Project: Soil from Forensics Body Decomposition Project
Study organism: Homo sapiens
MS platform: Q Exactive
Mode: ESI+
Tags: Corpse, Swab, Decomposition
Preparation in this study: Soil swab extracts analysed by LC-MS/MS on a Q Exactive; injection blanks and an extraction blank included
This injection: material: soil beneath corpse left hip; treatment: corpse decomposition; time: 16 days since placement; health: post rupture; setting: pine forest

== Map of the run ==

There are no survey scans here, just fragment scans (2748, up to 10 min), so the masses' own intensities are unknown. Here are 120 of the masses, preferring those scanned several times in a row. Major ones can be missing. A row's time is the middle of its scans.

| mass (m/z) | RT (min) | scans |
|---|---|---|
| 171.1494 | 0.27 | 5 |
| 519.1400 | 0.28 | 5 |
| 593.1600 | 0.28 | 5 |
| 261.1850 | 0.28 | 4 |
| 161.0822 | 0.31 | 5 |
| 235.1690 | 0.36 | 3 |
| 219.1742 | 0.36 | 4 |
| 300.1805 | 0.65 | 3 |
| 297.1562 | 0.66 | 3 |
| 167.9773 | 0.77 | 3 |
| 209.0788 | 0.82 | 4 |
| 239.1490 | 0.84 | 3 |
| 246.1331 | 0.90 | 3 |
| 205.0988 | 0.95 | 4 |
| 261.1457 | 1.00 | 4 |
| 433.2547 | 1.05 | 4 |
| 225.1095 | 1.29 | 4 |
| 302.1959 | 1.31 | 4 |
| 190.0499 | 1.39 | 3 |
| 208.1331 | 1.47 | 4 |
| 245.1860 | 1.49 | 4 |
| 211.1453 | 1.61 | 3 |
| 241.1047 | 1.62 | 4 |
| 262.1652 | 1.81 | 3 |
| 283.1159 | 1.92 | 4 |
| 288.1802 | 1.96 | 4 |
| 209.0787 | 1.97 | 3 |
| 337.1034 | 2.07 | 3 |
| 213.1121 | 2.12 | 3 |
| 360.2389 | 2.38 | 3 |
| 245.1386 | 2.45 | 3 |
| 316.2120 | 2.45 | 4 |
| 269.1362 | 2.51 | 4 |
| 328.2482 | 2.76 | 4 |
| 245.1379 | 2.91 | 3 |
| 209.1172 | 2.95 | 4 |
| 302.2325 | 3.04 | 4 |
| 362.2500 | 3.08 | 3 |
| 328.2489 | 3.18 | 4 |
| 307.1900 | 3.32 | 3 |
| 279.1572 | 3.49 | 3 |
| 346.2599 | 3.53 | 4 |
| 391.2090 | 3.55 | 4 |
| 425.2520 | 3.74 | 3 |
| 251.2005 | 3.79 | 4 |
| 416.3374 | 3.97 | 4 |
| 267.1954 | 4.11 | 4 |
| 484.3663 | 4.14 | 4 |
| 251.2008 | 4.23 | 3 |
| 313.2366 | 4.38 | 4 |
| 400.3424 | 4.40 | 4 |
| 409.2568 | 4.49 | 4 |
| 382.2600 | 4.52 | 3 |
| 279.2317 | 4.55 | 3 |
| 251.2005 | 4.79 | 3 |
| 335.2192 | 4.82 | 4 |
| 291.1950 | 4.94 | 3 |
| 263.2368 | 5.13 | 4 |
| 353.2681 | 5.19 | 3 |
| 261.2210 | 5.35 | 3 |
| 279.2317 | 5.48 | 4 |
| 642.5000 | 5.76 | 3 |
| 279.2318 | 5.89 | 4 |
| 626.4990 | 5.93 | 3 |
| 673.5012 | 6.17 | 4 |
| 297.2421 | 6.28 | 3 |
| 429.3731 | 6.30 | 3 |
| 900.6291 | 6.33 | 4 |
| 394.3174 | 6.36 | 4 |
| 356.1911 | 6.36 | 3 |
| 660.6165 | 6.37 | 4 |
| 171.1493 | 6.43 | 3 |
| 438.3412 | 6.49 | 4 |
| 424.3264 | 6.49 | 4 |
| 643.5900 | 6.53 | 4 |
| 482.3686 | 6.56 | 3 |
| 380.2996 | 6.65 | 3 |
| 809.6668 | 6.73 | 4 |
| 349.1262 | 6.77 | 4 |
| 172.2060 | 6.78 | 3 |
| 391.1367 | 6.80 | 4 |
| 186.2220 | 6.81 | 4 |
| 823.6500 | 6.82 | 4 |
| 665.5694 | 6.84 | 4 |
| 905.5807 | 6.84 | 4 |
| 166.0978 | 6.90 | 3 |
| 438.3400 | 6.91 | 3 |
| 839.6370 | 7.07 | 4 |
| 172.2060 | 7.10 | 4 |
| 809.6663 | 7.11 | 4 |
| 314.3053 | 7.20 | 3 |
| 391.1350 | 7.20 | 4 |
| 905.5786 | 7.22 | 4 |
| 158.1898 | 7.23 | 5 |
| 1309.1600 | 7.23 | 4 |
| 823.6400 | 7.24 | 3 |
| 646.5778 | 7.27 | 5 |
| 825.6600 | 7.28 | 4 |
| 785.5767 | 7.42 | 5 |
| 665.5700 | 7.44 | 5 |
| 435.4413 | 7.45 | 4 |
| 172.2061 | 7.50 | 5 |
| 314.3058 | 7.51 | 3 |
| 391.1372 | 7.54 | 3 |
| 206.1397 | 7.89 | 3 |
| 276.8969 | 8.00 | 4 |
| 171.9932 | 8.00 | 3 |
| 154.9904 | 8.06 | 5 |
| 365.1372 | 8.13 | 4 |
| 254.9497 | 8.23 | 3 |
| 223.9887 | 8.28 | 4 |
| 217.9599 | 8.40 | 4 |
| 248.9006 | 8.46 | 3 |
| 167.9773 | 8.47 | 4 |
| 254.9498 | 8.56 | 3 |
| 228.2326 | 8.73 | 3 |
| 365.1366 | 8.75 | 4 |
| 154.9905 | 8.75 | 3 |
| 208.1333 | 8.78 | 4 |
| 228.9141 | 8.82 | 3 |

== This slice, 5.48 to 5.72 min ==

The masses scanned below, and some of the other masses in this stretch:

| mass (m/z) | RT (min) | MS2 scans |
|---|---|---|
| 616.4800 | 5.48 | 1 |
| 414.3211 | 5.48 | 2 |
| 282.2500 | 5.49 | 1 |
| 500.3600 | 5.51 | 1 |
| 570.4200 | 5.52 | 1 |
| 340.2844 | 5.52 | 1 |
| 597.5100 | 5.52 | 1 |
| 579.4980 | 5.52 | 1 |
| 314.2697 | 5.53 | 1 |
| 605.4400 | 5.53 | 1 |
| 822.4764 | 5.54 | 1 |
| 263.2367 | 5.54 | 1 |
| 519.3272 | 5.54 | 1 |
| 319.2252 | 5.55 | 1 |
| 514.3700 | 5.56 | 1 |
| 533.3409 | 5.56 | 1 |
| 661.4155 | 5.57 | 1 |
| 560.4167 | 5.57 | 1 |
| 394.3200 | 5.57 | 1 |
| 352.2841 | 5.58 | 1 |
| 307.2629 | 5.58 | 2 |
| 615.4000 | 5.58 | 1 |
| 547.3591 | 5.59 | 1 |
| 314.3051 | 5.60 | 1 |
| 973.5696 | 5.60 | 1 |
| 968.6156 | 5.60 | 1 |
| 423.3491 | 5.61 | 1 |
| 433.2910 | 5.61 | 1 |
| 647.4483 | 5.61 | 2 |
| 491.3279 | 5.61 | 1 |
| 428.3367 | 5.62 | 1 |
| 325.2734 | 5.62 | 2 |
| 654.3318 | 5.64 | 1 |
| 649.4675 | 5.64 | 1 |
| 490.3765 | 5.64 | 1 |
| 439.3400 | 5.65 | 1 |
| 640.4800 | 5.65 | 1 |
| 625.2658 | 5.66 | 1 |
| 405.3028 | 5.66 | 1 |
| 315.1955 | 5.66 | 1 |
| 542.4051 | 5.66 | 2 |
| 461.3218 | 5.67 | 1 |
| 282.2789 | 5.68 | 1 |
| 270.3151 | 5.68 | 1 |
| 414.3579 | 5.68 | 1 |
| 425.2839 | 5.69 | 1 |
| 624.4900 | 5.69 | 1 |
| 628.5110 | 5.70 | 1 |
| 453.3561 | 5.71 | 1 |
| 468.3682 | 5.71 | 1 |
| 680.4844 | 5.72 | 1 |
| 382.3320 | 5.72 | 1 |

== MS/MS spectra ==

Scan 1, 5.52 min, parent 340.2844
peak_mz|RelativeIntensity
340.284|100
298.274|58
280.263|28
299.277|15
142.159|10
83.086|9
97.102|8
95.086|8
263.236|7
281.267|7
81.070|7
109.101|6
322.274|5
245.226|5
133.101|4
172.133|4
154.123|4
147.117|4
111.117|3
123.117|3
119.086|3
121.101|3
Likely formula C20H37NO3 ([M+H]+, ion C20H38NO3+). Likely class: Fatty Acyls.
Peak formulas, by exact mass: 340.284 precursor; 322.274 C20H36NO2+ (H2O lost); 298.274 C18H36NO2+ (C2H2O lost); 280.263 C18H34NO+ (C2H4O2 lost); 245.226 C18H29+; 172.133 C9H18NO2+; 154.123 C9H16NO+; 147.117 C11H15+; 142.159 C9H20N+; 123.117 C9H15+; 119.086 C9H11+; 111.117 C8H15+; 109.101 C8H13+; 97.102 C7H13+; 95.086 C7H11+; 83.086 C6H11+; 81.070 C6H9+

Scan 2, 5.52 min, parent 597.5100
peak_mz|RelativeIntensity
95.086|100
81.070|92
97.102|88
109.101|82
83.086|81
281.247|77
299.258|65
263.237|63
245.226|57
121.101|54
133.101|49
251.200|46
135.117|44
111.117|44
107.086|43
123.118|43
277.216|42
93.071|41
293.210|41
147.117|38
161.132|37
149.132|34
Ion formula C36H69O6+; adduct and structure open.
Peak formulas, by exact mass: 299.258 C18H35O3+; 293.210 C18H29O3+; 277.216 C18H29O2+; 263.237 C18H31O+; 251.200 C16H27O2+; 245.226 C18H29+; 161.132 C12H17+; 149.132 C11H17+; 147.117 C11H15+; 111.117 C8H15+; 109.101 C8H13+; 107.086 C8H11+; 97.102 C7H13+; 95.086 C7H11+; 83.086 C6H11+; 81.070 C6H9+

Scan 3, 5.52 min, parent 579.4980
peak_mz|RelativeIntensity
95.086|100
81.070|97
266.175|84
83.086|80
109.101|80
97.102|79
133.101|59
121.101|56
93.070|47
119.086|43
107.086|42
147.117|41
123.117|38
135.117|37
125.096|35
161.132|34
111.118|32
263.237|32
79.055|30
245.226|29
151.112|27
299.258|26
Ion formula C36H67O5+; adduct and structure open. Another ion of the same compound would help confirm this.
Peak formulas, by exact mass: 299.258 C18H35O3+; 263.237 C18H31O+; 245.226 C18H29+; 161.132 C12H17+; 151.112 C10H15O+; 147.117 C11H15+; 125.096 C8H13O+; 123.117 C9H15+; 119.086 C9H11+; 109.101 C8H13+; 107.086 C8H11+; 97.102 C7H13+; 95.086 C7H11+; 93.070 C7H9+; 83.086 C6H11+; 81.070 C6H9+; 79.055 C6H7+

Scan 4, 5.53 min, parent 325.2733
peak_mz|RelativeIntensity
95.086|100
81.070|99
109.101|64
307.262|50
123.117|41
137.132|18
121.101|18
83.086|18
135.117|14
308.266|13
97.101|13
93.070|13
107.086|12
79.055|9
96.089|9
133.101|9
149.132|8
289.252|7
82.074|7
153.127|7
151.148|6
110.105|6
Ion formula C20H37O3+; adduct and structure open. Likely class: Fatty Acyls.
Peak formulas, by exact mass: 307.262 C20H35O2+ (H2O lost); 153.127 C10H17O+; 151.148 C11H19+; 149.132 C11H17+; 137.132 C10H17+; 123.117 C9H15+; 109.101 C8H13+; 107.086 C8H11+; 97.101 C7H13+; 95.086 C7H11+; 93.070 C7H9+; 83.086 C6H11+; 81.070 C6H9+; 79.055 C6H7+

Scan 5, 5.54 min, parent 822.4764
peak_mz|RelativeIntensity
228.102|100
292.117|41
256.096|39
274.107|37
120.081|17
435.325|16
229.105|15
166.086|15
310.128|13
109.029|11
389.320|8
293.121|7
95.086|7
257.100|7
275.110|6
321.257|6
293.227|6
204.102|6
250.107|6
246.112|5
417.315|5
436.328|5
Fragments with one fitting formula: 120.081 C8H10N+, 109.029 C6H5O2+, 95.086 C7H11+.

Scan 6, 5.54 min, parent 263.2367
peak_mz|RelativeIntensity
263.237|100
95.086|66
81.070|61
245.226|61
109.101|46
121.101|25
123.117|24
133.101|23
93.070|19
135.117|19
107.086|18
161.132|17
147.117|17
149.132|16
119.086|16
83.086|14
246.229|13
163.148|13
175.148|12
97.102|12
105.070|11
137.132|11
Ion formula C18H31O+; adduct and structure open. Likely class: Fatty Acyls.
Peak formulas, by exact mass: 263.237 precursor; 245.226 C18H29+ (H2O lost); 175.148 C13H19+ (C5H12O lost); 163.148 C12H19+; 161.132 C12H17+; 149.132 C11H17+; 147.117 C11H15+; 137.132 C10H17+; 123.117 C9H15+; 119.086 C9H11+; 109.101 C8H13+; 107.086 C8H11+; 105.070 C8H9+; 97.102 C7H13+; 95.086 C7H11+; 93.070 C7H9+; 83.086 C6H11+; 81.070 C6H9+

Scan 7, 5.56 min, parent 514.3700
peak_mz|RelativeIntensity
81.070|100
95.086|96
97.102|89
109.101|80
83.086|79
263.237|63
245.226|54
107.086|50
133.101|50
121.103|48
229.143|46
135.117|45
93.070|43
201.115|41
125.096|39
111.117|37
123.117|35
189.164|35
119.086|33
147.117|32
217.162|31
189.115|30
Fragments with one fitting formula: 147.117 C11H15+, 125.096 C8H13O+, 123.117 C9H15+, 119.086 C9H11+, 111.117 C8H15+, 109.101 C8H13+, 107.086 C8H11+, 97.102 C7H13+, 95.086 C7H11+, 93.070 C7H9+, 83.086 C6H11+, 81.070 C6H9+.

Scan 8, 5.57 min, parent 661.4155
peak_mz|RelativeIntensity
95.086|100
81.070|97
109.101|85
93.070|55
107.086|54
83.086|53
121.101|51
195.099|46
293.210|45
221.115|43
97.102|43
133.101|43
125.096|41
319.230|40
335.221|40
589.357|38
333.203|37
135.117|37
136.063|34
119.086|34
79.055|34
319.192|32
Fragments with one fitting formula: 125.096 C8H13O+, 119.086 C9H11+, 109.101 C8H13+, 107.086 C8H11+, 97.102 C7H13+, 95.086 C7H11+, 93.070 C7H9+, 83.086 C6H11+, 81.070 C6H9+, 79.055 C6H7+.

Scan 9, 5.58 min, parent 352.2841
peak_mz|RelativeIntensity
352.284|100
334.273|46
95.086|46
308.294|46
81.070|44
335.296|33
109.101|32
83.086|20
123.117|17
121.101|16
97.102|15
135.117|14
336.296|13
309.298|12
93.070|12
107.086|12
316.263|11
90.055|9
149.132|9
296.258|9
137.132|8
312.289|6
A weak lead: FA 18:2 amide of alanine, C21H37NO3, [M+H]+.
Peak formulas, by exact mass: 352.284 precursor; 334.273 C21H36NO2+ (H2O lost); 316.263 C21H34NO+ (2 H2O lost); 308.294 C20H38NO+ (CO2 lost); 296.258 C18H34NO2+ (C3H4O lost); 149.132 C11H17+; 137.132 C10H17+; 123.117 C9H15+; 109.101 C8H13+; 107.086 C8H11+; 97.102 C7H13+; 95.086 C7H11+; 93.070 C7H9+; 90.055 C3H8NO2+; 83.086 C6H11+; 81.070 C6H9+

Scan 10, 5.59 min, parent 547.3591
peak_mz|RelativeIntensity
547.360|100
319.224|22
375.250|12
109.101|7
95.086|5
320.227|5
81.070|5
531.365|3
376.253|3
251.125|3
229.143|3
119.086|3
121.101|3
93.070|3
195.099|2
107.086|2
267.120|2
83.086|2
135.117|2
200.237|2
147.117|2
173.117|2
Likely formula C30H52O7 ([M+Na]+, ion C30H52NaO7+).
Peak formulas, by exact mass: 547.360 precursor; 375.250 C21H36NaO4+; 319.224 C18H32NaO3+; 251.125 C12H20NaO4+; 229.143 C12H21O4+; 195.099 C9H16NaO3+; 173.117 C9H17O3+; 147.117 C11H15+; 119.086 C9H11+; 109.101 C8H13+; 107.086 C8H11+; 95.086 C7H11+; 93.070 C7H9+; 83.086 C6H11+; 81.070 C6H9+

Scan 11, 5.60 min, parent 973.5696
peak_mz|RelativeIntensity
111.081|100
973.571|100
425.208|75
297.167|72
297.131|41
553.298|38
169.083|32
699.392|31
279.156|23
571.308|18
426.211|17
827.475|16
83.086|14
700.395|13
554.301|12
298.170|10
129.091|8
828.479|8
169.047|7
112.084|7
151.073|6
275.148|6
Fragments with one fitting formula: 129.091 C7H13O2+, 111.081 C7H11O+, 83.086 C6H11+.

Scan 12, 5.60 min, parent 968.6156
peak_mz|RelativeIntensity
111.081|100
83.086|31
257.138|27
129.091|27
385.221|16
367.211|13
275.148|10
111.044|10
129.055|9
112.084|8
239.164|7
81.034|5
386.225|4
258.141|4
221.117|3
Fragments with one fitting formula: 129.091 C7H13O2+, 129.055 C6H9O3+, 111.081 C7H11O+, 111.044 C6H7O2+, 83.086 C6H11+.

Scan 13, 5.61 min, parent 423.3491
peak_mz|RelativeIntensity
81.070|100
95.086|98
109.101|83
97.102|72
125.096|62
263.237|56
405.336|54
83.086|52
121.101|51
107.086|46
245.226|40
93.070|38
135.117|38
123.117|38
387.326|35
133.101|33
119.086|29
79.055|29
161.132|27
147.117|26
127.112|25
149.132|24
Fragments with one fitting formula: 161.132 C12H17+, 149.132 C11H17+, 147.117 C11H15+, 127.112 C8H15O+, 125.096 C8H13O+, 123.117 C9H15+, 119.086 C9H11+, 109.101 C8H13+, 107.086 C8H11+, 97.102 C7H13+, 95.086 C7H11+, 93.070 C7H9+, 83.086 C6H11+, 81.070 C6H9+, 79.055 C6H7+.

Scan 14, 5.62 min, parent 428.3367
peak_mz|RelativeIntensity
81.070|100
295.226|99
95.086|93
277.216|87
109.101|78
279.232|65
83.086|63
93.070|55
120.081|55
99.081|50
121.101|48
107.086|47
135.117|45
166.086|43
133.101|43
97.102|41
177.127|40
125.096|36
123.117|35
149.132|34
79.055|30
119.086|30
Ion formula C24H46NO5+; adduct and structure open.
Peak formulas, by exact mass: 295.226 C18H31O3+; 279.232 C18H31O2+; 177.127 C12H17O+; 166.086 C9H12NO2+; 149.132 C11H17+; 125.096 C8H13O+; 123.117 C9H15+; 119.086 C9H11+; 109.101 C8H13+; 107.086 C8H11+; 99.081 C6H11O+; 97.102 C7H13+; 95.086 C7H11+; 93.070 C7H9+; 83.086 C6H11+; 81.070 C6H9+; 79.055 C6H7+

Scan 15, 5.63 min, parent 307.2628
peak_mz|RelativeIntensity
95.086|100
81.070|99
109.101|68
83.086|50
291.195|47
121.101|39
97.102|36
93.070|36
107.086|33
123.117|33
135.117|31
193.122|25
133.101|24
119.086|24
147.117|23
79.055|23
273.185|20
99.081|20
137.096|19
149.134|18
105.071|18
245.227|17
Ion formula C20H35O2+; adduct and structure open.
Peak formulas, by exact mass: 245.227 C18H29+ (C2H6O2 lost); 193.122 C12H17O2+; 147.117 C11H15+; 137.096 C9H13O+; 123.117 C9H15+; 119.086 C9H11+; 109.101 C8H13+; 107.086 C8H11+; 99.081 C6H11O+; 97.102 C7H13+; 95.086 C7H11+; 93.070 C7H9+; 83.086 C6H11+; 81.070 C6H9+; 79.055 C6H7+

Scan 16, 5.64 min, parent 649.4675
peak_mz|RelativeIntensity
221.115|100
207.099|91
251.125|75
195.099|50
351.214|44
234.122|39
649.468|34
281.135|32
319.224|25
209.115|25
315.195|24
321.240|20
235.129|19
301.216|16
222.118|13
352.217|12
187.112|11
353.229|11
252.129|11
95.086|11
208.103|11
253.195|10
Fragments with one fitting formula: 95.086 C7H11+.

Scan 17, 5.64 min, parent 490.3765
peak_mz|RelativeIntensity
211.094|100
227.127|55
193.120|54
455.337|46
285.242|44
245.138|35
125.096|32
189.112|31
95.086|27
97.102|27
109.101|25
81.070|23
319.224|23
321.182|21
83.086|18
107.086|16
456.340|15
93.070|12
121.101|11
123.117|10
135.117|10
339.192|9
Fragments with one fitting formula: 125.096 C8H13O+, 123.117 C9H15+, 109.101 C8H13+, 107.086 C8H11+, 97.102 C7H13+, 95.086 C7H11+, 93.070 C7H9+, 83.086 C6H11+, 81.070 C6H9+.

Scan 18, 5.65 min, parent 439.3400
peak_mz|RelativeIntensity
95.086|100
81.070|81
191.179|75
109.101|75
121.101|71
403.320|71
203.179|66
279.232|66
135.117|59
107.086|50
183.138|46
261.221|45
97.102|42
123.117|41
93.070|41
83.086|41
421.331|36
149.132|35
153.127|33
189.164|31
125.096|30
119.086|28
Formula C26H46O5 ([M+H]+), rings plus double bonds: 4. No structure assigned.
Peak formulas, by exact mass: 421.331 C26H45O4+ (H2O lost); 403.320 C26H43O3+ (2 H2O lost); 279.232 C18H31O2+; 261.221 C18H29O+; 203.179 C15H23+; 191.179 C14H23+; 189.164 C14H21+; 183.138 C11H19O2+; 153.127 C10H17O+; 149.132 C11H17+; 125.096 C8H13O+; 123.117 C9H15+; 119.086 C9H11+; 109.101 C8H13+; 107.086 C8H11+; 97.102 C7H13+; 95.086 C7H11+; 93.070 C7H9+; 83.086 C6H11+; 81.070 C6H9+

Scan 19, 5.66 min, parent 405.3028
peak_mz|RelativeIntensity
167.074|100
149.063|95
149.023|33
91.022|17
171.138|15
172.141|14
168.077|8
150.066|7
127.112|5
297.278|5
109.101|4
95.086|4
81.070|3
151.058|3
Fragments with one fitting formula: 127.112 C8H15O+. Candidate ion formulas, none certain: C22H45O4S+ 0.40.

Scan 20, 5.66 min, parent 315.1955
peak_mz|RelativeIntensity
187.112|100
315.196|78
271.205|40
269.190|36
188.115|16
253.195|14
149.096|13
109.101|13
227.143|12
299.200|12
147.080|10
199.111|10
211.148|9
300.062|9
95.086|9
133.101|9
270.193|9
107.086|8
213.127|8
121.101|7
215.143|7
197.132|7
Ion formula C20H27O3+; adduct and structure open. Likely class: Prenol lipids.
Peak formulas, by exact mass: 315.196 precursor; 271.205 C19H27O+ (CO2 lost); 269.190 C19H25O+ (CH2O2 lost); 253.195 C19H25+ (CH2O3 lost); 227.143 C16H19O+ (C4H8O2 lost); 215.143 C15H19O+; 213.127 C15H17O+; 211.148 C16H19+; 199.111 C14H15O+; 197.132 C15H17+; 187.112 C13H15O+; 149.096 C10H13O+; 147.080 C10H11O+; 109.101 C8H13+; 107.086 C8H11+; 95.086 C7H11+

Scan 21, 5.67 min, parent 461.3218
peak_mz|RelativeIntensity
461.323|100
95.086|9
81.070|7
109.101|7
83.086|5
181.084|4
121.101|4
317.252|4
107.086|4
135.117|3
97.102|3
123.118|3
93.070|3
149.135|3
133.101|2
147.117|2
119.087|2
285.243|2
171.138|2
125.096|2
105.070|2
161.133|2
Comes out with scan 18, and together they fit one molecule, C26H46O5, as [M+H]+ there and [M+Na]+ here. Going by this scan only: Fragments with one fitting formula: 171.138 C10H19O2+, 161.133 C12H17+, 147.117 C11H15+, 125.096 C8H13O+, 109.101 C8H13+, 107.086 C8H11+, 105.070 C8H9+, 97.102 C7H13+, 95.086 C7H11+, 93.070 C7H9+, 83.086 C6H11+, 81.070 C6H9+. Candidate ion formulas, none certain: C23H45N2O7+ 0.27.

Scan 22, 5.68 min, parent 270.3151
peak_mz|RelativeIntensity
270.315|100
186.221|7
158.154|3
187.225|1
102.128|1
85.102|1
Ion formula C18H40N+; adduct and structure open. Likely class: Organonitrogen compounds.
Peak formulas, by exact mass: 270.315 precursor; 186.221 C12H28N+ (C6H12 lost); 102.128 C6H16N+; 85.102 C6H13+

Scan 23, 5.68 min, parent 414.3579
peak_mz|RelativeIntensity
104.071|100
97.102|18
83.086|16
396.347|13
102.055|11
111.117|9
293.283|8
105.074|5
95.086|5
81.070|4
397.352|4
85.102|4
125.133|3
Ion formula C24H48NO4+; adduct and structure open. Likely class: Carboxylic acids and derivatives.
Peak formulas, by exact mass: 396.347 C24H46NO3+ (H2O lost); 293.283 C20H37O+; 111.117 C8H15+; 104.071 C4H10NO2+; 102.055 C4H8NO2+; 97.102 C7H13+; 95.086 C7H11+; 83.086 C6H11+; 81.070 C6H9+

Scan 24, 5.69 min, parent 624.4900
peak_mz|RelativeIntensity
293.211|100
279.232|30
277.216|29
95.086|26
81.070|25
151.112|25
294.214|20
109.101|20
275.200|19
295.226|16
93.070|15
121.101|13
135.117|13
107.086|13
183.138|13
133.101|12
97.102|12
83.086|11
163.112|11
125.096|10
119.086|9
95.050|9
Fragments with one fitting formula: 163.112 C11H15O+, 151.112 C10H15O+, 125.096 C8H13O+, 119.086 C9H11+, 109.101 C8H13+, 107.086 C8H11+, 97.102 C7H13+, 95.086 C7H11+, 95.050 C6H7O+, 93.070 C7H9+, 83.086 C6H11+, 81.070 C6H9+.

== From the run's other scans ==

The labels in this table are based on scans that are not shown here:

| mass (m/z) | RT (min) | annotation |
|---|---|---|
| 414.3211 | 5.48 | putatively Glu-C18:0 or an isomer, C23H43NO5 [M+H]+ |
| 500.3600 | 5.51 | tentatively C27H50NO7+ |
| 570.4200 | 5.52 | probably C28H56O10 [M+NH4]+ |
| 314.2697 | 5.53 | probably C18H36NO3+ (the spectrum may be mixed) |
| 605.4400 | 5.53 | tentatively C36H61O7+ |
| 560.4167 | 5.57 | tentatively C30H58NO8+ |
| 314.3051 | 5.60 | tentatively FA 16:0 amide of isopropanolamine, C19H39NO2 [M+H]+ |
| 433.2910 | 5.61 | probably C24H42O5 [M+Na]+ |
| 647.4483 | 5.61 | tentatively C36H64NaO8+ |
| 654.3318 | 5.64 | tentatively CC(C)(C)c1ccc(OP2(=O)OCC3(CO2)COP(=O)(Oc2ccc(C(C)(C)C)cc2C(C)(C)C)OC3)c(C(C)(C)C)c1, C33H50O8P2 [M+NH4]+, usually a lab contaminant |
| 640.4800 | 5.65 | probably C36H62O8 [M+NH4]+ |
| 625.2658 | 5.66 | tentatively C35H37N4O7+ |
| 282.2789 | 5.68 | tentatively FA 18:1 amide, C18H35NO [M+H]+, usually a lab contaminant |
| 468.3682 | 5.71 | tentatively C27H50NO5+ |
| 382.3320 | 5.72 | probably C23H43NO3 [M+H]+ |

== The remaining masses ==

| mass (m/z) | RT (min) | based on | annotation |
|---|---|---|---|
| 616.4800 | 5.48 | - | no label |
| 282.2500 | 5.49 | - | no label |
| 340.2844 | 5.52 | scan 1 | probably C20H37NO3 [M+H]+ |
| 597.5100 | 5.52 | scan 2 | C36H69O6+ |
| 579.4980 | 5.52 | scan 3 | probably C36H67O5+ |
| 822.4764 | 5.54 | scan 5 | no label |
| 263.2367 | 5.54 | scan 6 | C18H31O+ |
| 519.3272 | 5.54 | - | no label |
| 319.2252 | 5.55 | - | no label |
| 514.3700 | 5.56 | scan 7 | no label |
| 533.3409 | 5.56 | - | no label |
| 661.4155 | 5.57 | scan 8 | no label |
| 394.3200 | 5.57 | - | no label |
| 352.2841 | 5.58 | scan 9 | tentatively FA 18:2 amide of alanine, C21H37NO3 [M+H]+ |
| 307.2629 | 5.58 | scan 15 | C20H35O2+ |
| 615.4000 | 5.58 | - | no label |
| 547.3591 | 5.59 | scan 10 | probably C30H52O7 [M+Na]+ |
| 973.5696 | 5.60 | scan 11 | no label |
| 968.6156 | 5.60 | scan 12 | no label |
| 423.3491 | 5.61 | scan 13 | no label |
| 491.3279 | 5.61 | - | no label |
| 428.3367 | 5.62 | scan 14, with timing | probably [M+NH4]+ of the molecule that gives 433.2910 (C24H42O5) |
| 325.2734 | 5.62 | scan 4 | C20H37O3+ |
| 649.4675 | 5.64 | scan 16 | no label |
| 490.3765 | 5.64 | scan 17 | no label |
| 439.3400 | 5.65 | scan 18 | probably C26H46O5 [M+H]+ |
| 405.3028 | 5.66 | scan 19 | no label |
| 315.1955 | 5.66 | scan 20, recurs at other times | C20H27O3+ (perhaps background, or a peak's tail) |
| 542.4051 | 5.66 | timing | probably [M+NH4]+ of the molecule that gives 547.3591 (C30H52O7) |
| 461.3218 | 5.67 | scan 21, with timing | probably [M+Na]+ of the molecule that gives 439.3400 (C26H46O5) |
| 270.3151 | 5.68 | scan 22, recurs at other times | C18H40N+ (perhaps background, or a peak's tail) |
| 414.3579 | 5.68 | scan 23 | C24H48NO4+ |
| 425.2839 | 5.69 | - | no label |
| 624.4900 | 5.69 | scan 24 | no label |
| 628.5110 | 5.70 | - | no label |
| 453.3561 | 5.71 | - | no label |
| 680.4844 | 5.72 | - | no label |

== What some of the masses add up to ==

- At 5.59 min, 2 masses probably come from one molecule, C30H52O7: 547.3591 [M+Na]+ and 542.4051 [M+NH4]+.
- At 5.61 min, 2 masses probably come from one molecule, C24H42O5: 433.2910 [M+Na]+ and 428.3367 [M+NH4]+.
- At 5.65 min, 2 masses probably come from one molecule, C26H46O5: 439.3400 [M+H]+ and 461.3218 [M+Na]+.